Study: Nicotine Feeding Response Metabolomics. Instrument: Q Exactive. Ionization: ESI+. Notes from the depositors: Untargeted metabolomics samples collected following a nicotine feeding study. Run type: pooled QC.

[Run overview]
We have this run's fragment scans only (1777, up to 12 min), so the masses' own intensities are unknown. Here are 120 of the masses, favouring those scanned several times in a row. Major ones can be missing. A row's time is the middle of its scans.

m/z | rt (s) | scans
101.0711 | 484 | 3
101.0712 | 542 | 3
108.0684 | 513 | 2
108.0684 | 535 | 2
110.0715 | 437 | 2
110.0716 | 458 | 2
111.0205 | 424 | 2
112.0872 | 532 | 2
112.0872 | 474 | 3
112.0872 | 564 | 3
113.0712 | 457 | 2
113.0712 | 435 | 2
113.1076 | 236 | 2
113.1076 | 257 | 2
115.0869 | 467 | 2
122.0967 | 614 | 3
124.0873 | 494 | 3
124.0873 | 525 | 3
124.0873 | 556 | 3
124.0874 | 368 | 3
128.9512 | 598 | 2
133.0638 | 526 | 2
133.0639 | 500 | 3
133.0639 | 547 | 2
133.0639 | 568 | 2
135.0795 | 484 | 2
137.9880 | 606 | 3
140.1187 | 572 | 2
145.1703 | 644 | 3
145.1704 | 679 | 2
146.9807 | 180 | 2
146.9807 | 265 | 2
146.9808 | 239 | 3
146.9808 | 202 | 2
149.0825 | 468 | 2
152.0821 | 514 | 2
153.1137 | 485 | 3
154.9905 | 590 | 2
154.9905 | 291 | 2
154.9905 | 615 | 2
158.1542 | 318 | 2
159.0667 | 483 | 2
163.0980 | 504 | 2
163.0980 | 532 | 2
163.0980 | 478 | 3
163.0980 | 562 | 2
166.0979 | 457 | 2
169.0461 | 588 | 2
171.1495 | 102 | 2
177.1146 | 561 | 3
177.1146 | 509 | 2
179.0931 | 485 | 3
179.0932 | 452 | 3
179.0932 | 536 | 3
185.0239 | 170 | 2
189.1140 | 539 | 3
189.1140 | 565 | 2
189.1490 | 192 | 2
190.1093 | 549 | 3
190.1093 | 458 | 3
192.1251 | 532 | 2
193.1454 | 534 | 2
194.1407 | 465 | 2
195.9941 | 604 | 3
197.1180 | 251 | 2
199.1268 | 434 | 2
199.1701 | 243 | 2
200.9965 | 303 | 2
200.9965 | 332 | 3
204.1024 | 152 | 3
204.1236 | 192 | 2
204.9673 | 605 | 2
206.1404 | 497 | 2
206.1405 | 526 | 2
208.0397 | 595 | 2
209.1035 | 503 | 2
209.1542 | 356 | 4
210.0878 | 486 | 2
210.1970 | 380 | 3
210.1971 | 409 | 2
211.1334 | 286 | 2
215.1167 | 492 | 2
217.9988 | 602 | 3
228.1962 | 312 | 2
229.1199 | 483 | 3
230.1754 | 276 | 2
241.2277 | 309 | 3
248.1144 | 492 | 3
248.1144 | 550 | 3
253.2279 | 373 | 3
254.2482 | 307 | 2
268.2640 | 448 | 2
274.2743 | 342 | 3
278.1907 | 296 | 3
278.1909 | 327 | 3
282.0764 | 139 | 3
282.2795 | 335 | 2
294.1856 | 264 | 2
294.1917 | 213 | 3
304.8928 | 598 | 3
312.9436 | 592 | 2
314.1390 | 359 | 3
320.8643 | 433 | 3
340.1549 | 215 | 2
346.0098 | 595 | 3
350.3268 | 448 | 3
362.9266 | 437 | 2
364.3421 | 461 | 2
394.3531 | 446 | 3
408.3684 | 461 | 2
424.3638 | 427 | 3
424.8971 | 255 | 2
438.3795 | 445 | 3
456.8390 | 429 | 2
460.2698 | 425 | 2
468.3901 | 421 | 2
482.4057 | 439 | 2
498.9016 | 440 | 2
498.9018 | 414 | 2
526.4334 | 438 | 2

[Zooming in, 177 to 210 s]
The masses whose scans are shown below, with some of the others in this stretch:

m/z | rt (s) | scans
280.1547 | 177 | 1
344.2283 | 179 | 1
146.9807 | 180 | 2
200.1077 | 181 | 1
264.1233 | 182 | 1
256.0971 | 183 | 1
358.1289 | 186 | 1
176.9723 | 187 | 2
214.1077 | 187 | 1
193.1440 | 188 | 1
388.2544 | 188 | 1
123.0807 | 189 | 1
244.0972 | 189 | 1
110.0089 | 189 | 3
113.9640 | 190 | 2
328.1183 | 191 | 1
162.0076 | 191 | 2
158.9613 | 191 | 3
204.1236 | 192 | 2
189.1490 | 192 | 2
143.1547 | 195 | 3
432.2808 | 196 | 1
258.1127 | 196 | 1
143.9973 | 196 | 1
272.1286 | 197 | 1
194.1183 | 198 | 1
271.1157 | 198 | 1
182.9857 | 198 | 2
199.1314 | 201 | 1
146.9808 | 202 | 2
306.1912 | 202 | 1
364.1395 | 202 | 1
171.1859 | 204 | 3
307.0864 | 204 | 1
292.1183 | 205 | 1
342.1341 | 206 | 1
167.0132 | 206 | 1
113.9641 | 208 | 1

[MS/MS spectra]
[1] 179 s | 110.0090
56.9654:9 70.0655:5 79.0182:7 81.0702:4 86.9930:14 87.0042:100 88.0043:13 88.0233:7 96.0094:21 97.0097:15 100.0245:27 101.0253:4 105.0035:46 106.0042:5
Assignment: Reads as magnesium adduct ion (MgC3H4NO2+). (p = 0.94)

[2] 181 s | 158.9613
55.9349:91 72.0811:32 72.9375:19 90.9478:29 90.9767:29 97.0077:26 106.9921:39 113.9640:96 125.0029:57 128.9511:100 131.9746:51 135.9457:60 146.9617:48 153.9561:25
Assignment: Reads as salt cluster ion. (p = 0.80)

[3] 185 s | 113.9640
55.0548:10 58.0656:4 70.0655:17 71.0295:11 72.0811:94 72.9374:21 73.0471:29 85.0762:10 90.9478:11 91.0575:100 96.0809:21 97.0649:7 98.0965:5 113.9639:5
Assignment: No confident formula. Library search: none.

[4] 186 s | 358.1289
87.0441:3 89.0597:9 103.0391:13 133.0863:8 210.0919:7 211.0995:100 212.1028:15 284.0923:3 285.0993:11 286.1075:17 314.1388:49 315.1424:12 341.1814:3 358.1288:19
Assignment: Formula only (level 4): C19H19NO6, [M+H]+.
Annotated peaks: m/z 89.0597 C4H9O2+; m/z 103.0391 C4H7O3+; m/z 133.0863 C6H13O3+; m/z 210.0919 C14H12NO+ (C5H8O5 lost); m/z 211.0995 C14H13NO+•; m/z 285.0993 C16H15NO4+•; m/z 286.1075 C16H16NO4+ (C3H4O2 lost); m/z 314.1388 C18H20NO4+ (CO2 lost); m/z 358.1288 C19H20NO6+ (precursor)

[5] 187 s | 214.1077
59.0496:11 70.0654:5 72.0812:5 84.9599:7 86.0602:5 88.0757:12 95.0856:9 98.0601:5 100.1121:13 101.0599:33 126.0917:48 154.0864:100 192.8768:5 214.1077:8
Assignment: Ion C10H16NO4+, likely [M+H]+ of C10H15NO4; structure open. (p = 0.90).
Annotated peaks: m/z 59.0496 C3H7O+ (C7H9NO3 lost); m/z 70.0654 C4H8N+ (C6H8O4 lost); m/z 72.0812 C4H10N+ (C6H6O4 lost); m/z 86.0602 C4H8NO+ (C6H8O3 lost); m/z 88.0757 C4H10NO+ (C6H6O3 lost); m/z 95.0856 C7H11+ (C3H5NO4 lost); m/z 98.0601 C5H8NO+ (C5H8O3 lost); m/z 100.1121 C6H14N+ (C4H2O4 lost); m/z 101.0599 C5H9O2+ (C5H7NO2 lost); m/z 126.0917 C7H12NO+ (C3H4O3 lost); m/z 154.0864 C8H12NO2+ (C2H4O2 lost); m/z 214.1077 C10H16NO4+ (precursor)

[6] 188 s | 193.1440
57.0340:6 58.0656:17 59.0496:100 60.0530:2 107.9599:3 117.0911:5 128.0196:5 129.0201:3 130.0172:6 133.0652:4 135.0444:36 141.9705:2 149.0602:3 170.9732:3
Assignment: Ion C9H21O4+, likely [M+H]+ of C9H20O4; structure open. (p = 0.97). Likely class: Organooxygen compounds.
Chance of each structure for C9H20O4 [M+H]+: 2-[2-(2-hydroxypropoxy)propoxy]propan-1-ol, CC(O)COC(C)COC(C)CO: 34%; 3-[3-(3-hydroxypropoxy)propoxy]propan-1-ol, OCCCOCCCOCCCO: 28%; 1-[2-(2-hydroxypropoxy)propoxy]propan-2-ol, CC(O)COCC(C)OCC(C)O: 5%; something else: 33%
Annotated peaks: m/z 57.0340 C3H5O+; m/z 59.0496 C3H7O+ (C6H14O3 lost); m/z 117.0911 C6H13O2+ (C3H8O2 lost)

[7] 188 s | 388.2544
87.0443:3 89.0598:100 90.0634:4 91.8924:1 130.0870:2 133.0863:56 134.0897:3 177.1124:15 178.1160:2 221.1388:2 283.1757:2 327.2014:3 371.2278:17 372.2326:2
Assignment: [M+NH4]+ of C16H34O9, probably Octaethylene glycol, OCCOCCOCCOCCOCCOCCOCCOCCO. (p = 0.90). Likely class: Organooxygen compounds.
Chance of each structure for C16H34O9 [M+NH4]+: Octaethylene glycol, OCCOCCOCCOCCOCCOCCOCCOCCO: 90%; something else: 10%
Annotated peaks: m/z 89.0598 C4H9O2+; m/z 133.0863 C6H13O3+; m/z 177.1124 C8H17O4+; m/z 371.2278 C16H35O9+ (NH3 lost)

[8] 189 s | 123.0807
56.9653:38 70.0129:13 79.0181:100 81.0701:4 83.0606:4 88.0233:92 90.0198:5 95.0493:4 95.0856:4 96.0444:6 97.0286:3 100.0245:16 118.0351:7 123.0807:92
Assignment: Ion C8H11O+, likely [M+H]+ of C8H10O; structure open.

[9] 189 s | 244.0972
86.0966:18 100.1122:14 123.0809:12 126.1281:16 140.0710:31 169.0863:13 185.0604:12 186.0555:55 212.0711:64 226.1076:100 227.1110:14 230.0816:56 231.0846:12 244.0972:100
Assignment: The ion is C14H14NO3+. (p = 0.99).
Annotated peaks: m/z 123.0809 C8H11O+ (C6H3NO2 lost); m/z 140.0710 C7H10NO2+ (C7H4O lost); m/z 185.0604 C12H9O2+ (C2H5NO lost); m/z 186.0555 C11H8NO2+ (C3H6O lost); m/z 212.0711 C13H10NO2+ (CH4O lost); m/z 230.0816 C13H12NO3+ (CH2 lost); m/z 244.0972 C14H14NO3+ (precursor)

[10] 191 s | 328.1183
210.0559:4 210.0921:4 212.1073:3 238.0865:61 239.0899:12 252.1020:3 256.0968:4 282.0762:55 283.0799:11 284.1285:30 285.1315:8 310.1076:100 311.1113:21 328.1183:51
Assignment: Ion C18H18NO5+, likely [M+H]+ of C18H17NO5; structure open. (p = 0.98).
Annotated peaks: m/z 210.0559 C13H8NO2+ (C5H10O3 lost); m/z 210.0921 C14H12NO+ (C4H6O4 lost); m/z 238.0865 C15H12NO2+ (C3H6O3 lost); m/z 282.0762 C16H12NO4+ (C2H6O lost); m/z 284.1285 C17H18NO3+ (CO2 lost); m/z 310.1076 C18H16NO4+ (H2O lost); m/z 328.1183 C18H18NO5+ (precursor)

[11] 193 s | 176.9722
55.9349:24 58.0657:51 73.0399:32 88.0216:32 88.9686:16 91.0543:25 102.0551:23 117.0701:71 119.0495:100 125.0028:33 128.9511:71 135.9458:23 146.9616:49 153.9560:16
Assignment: Reads as iron adduct ion (FeC3H7NO4+). (p = 0.95)

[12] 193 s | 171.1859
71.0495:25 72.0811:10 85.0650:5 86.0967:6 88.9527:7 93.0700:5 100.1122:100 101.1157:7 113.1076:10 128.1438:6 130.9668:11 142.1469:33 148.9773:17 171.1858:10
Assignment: Ion C10H23N2+, likely [M+H]+ of C10H22N2; structure open. (p = 0.86).
Chance of each structure for C10H22N2 [M+H]+: N,N,N',N'-tetraethylethene-1,2-diamine, CCN(C=CN(CC)CC)CC: 15%; something else: 85%
Annotated peaks: m/z 72.0811 C4H10N+ (C6H13N lost); m/z 86.0967 C5H12N+ (C5H11N lost); m/z 93.0700 C7H9+; m/z 100.1122 C6H14N+ (C4H9N lost); m/z 113.1076 C6H13N2+ (C4H10 lost); m/z 128.1438 C8H18N+ (C2H5N lost); m/z 171.1858 C10H23N2+ (precursor)

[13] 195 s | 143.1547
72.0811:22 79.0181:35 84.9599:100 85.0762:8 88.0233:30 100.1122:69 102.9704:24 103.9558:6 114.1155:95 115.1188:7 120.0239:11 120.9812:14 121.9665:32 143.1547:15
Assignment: Ion C8H19N2+, likely [M+H]+ of C8H18N2; structure open. Some main peaks are unassigned, so the spectrum may be mixed.

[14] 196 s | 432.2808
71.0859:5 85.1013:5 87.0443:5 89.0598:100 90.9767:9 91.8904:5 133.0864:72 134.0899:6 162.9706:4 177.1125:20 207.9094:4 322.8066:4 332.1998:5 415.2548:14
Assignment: [M+NH4]+ of C18H38O10, probably Nonaethylene glycol, OCCOCCOCCOCCOCCOCCOCCOCCOCCO. (p = 0.85). Likely class: Organooxygen compounds.
Chance of each structure for C18H38O10 [M+NH4]+: Nonaethylene glycol, OCCOCCOCCOCCOCCOCCOCCOCCOCCO: 85%; something else: 15%
Annotated peaks: m/z 71.0859 C5H11+; m/z 85.1013 C6H13+; m/z 87.0443 C4H7O2+; m/z 89.0598 C4H9O2+; m/z 133.0864 C6H13O3+; m/z 177.1125 C8H17O4+; m/z 415.2548 C18H39O10+ (NH3 lost)

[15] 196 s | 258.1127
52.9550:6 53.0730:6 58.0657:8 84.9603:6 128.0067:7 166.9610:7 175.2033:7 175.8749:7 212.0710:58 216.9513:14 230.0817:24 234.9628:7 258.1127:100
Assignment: Ion C15H16NO3+, likely [M+H]+ of C15H15NO3; structure open. A better scan would help confirm this. (p = 0.87).
Annotated peaks: m/z 58.0657 C3H8N+; m/z 212.0710 C13H10NO2+ (C2H6O lost); m/z 230.0817 C13H12NO3+ (C2H4 lost); m/z 258.1127 C15H16NO3+ (precursor)

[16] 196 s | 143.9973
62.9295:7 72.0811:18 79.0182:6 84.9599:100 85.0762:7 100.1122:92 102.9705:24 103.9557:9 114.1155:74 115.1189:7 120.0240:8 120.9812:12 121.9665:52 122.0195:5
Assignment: Fragments with one fitting formula: 79.0182 C5H3O+. No confident formula. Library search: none.

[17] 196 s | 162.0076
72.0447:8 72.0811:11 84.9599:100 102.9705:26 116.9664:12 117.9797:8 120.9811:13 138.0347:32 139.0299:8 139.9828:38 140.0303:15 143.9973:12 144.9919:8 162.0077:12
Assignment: Reads as inorganic or metal-containing ion. (p = 0.80)

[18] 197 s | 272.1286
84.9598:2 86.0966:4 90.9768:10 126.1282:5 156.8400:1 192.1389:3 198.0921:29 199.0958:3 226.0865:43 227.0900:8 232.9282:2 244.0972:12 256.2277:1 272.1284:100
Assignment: Ion C16H18NO3+, likely [M+H]+ of C16H17NO3; structure open. (p = 0.75).
Annotated peaks: m/z 86.0966 C5H12N+ (C11H6O3 lost); m/z 198.0921 C13H12NO+ (C3H6O2 lost); m/z 226.0865 C14H12NO2+ (C2H6O lost); m/z 244.0972 C14H14NO3+ (C2H4 lost); m/z 272.1284 C16H18NO3+ (precursor)

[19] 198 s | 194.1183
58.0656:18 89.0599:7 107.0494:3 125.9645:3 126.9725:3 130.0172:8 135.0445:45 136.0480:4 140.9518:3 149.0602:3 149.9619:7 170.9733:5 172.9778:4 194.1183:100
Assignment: Tentative composition C11H16NO2+. (p = 0.66).
Chance of each structure for C11H16NO2 [M]+: (3-carboxyphenyl)methyl-trimethylazanium, C[N+](C)(C)Cc1cccc(C(=O)O)c1: 46%; (4-carboxyphenyl)methyl-trimethylazanium, C[N+](C)(C)Cc1ccc(C(=O)O)cc1: 5%; something else: 49%
Annotated peaks: m/z 58.0656 C3H8N+ (C8H8O2 lost); m/z 107.0494 C7H7O+ (C4H9NO lost); m/z 135.0445 C8H7O2+ (C3H9N lost); m/z 149.0602 C9H9O2+ (C2H7N lost); m/z 194.1183 C11H16NO2+ (precursor)

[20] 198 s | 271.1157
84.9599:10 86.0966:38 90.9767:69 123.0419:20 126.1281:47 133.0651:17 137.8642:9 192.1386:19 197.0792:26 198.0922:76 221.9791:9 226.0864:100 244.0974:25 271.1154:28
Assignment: Fragments with one fitting formula: 86.0966 C5H12N+. No confident formula. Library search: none.

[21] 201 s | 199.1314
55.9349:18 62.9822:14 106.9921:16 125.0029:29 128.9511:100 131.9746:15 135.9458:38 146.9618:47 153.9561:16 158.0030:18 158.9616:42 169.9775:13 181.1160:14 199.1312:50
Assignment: No confident formula. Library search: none.

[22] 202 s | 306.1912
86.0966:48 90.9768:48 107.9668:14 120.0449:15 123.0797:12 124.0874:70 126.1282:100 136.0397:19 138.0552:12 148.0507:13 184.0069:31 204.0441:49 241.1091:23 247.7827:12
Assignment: The ion is C14H28NO6+. A better scan would help confirm this.

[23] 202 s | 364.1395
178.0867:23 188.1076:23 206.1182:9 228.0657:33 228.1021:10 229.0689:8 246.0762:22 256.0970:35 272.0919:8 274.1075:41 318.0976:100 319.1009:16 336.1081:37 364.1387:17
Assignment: Ion C18H22NO7+, likely [M+H]+ of C18H21NO7; structure open. (p = 0.94).
Annotated peaks: m/z 178.0867 C10H12NO2+ (C8H10O5 lost); m/z 188.1076 C12H14NO+ (C6H8O6 lost); m/z 206.1182 C12H16NO2+ (C6H6O5 lost); m/z 228.0657 C13H10NO3+ (C5H12O4 lost); m/z 228.1021 C14H14NO2+ (C4H8O5 lost); m/z 246.0762 C13H12NO4+ (C5H10O3 lost); m/z 256.0970 C15H14NO3+ (C3H8O4 lost); m/z 272.0919 C15H14NO4+ (C3H8O3 lost); m/z 274.1075 C15H16NO4+ (C3H6O3 lost); m/z 318.0976 C16H16NO6+ (C2H6O lost); m/z 336.1081 C16H18NO7+ (C2H4 lost); m/z 364.1387 C18H22NO7+ (precursor)

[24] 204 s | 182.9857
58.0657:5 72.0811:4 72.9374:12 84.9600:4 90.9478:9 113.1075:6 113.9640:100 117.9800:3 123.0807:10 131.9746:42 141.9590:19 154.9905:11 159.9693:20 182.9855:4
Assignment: Reads as inorganic or metal-containing ion. (p = 0.80)

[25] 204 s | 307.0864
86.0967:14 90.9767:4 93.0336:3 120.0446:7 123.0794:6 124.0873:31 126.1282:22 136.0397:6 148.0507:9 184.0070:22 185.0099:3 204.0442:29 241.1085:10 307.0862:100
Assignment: [M+H]+ of C13H14N4O3S; best candidate, uncertain: Cc1cc(C)nc(NS(=O)(=O)c2ccc(NC=O)cc2)n1. (p = 0.70). Likely class: Benzene and substituted derivatives.
Chance of each structure for C13H14N4O3S [M+H]+: Cc1cc(C)nc(NS(=O)(=O)c2ccc(NC=O)cc2)n1: 70%; something else: 30%
Annotated peaks: m/z 93.0336 C6H5O+; m/z 120.0446 C7H6NO+ (C6H9N3O2S lost); m/z 123.0794 C6H9N3+•; m/z 124.0873 C6H10N3+ (C7H5NO3S lost); m/z 136.0397 C7H6NO2+ (C6H9N3OS lost); m/z 148.0507 C7H6N3O+ (C6H9NO2S lost); m/z 184.0070 C7H6NO3S+ (C6H9N3 lost); m/z 204.0442 C6H10N3O3S+ (C7H5N lost); m/z 241.1085 C13H13N4O+ (H2O2S lost); m/z 307.0862 C13H15N4O3S+ (precursor)

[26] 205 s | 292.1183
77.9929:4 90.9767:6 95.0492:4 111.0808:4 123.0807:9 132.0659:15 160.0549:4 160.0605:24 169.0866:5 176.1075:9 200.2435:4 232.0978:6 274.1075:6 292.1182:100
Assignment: Tentative composition C15H18NO5+. (p = 0.55).
Annotated peaks: m/z 95.0492 C6H7O+ (C9H11NO4 lost); m/z 111.0808 C7H11O+ (C8H7NO4 lost); m/z 123.0807 C8H11O+ (C7H7NO4 lost); m/z 132.0659 C5H10NO3+ (C10H8O2 lost); m/z 160.0605 C6H10NO4+ (C9H8O lost); m/z 169.0866 C9H13O3+ (C6H5NO2 lost); m/z 176.1075 C11H14NO+ (C4H4O4 lost); m/z 232.0978 C13H14NO3+ (C2H4O2 lost); m/z 274.1075 C15H16NO4+ (H2O lost); m/z 292.1182 C15H18NO5+ (precursor)

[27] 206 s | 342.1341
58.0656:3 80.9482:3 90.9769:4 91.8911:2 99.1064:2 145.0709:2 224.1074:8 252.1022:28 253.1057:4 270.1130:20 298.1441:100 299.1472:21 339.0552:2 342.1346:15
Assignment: Losses from the precursor: CO2 to 298.1441. Candidate ion formulas, none certain: C19H20NO5+, score 0.88. Top candidate: [M+H]+ of C19H19NO5. Assuming C19H20NO5+: assigned product ions: 298.1441 C18H20NO3+, 270.1130 C16H16NO3+, 252.1022 C16H14NO2+, 224.1074 C15H14NO+. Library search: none.

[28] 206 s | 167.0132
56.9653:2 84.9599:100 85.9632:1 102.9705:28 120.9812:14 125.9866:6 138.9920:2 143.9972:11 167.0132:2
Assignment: Reads as inorganic or metal-containing ion. (p = 0.80)

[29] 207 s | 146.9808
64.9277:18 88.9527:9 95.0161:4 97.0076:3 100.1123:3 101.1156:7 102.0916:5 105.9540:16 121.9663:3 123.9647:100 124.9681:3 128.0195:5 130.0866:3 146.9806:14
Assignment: Reads as inorganic or metal-containing ion. (p = 0.80)

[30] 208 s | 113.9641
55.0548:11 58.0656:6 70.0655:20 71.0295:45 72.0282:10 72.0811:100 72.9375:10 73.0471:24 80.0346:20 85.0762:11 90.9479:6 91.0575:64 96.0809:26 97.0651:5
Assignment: No confident formula. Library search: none.

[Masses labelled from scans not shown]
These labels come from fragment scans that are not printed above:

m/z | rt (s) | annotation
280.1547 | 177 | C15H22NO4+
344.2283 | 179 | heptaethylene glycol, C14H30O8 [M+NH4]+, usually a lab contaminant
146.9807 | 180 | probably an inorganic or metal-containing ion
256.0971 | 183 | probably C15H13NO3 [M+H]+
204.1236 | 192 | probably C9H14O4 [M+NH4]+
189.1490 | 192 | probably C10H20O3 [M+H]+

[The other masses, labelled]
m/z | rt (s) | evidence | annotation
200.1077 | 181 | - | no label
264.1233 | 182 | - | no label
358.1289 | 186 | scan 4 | probably C19H19NO6 [M+H]+
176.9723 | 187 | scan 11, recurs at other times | probably an iron adduct ion (perhaps background, or a peak's tail)
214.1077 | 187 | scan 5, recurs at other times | probably C10H15NO4 [M+H]+ (perhaps background, or a peak's tail)
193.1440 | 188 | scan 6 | probably C9H20O4 [M+H]+
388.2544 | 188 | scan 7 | likely Octaethylene glycol, C16H34O9 [M+NH4]+, usually a lab contaminant
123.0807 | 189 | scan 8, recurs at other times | probably C8H10O [M+H]+ (perhaps background, or a peak's tail)
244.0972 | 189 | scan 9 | C14H14NO3+
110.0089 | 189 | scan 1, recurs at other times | probably a magnesium adduct ion (perhaps background, or a peak's tail)
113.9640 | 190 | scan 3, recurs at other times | no label (perhaps background, or a peak's tail)
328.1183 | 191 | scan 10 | probably C18H17NO5 [M+H]+
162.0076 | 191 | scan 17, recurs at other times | probably an inorganic or metal-containing ion (perhaps background, or a peak's tail)
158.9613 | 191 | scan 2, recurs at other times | probably a salt cluster ion (perhaps background, or a peak's tail)
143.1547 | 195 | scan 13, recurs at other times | probably C8H18N2 [M+H]+ (the spectrum may be mixed) (perhaps background, or a peak's tail)
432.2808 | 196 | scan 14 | likely Nonaethylene glycol, C18H38O10 [M+NH4]+, usually a lab contaminant
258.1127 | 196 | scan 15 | probably C15H15NO3 [M+H]+
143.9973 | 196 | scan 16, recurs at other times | no label (perhaps background, or a peak's tail)
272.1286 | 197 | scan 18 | probably C16H17NO3 [M+H]+
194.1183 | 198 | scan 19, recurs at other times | tentatively C11H16NO2+ (perhaps background, or a peak's tail)
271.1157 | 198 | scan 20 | no label
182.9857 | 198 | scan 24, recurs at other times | probably an inorganic or metal-containing ion (perhaps background, or a peak's tail)
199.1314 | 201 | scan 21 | no label
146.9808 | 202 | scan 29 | probably an inorganic or metal-containing ion
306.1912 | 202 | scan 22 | probably C14H28NO6+
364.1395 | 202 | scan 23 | probably C18H21NO7 [M+H]+
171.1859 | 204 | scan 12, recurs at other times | probably C10H22N2 [M+H]+ (perhaps background, or a peak's tail)
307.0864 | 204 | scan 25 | tentatively Cc1cc(C)nc(NS(=O)(=O)c2ccc(NC=O)cc2)n1, C13H14N4O3S [M+H]+
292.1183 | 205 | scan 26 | tentatively C15H18NO5+
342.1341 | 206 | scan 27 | no label
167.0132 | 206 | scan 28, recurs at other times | probably an inorganic or metal-containing ion (perhaps background, or a peak's tail)
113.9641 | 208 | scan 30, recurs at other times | no label (perhaps background, or a peak's tail)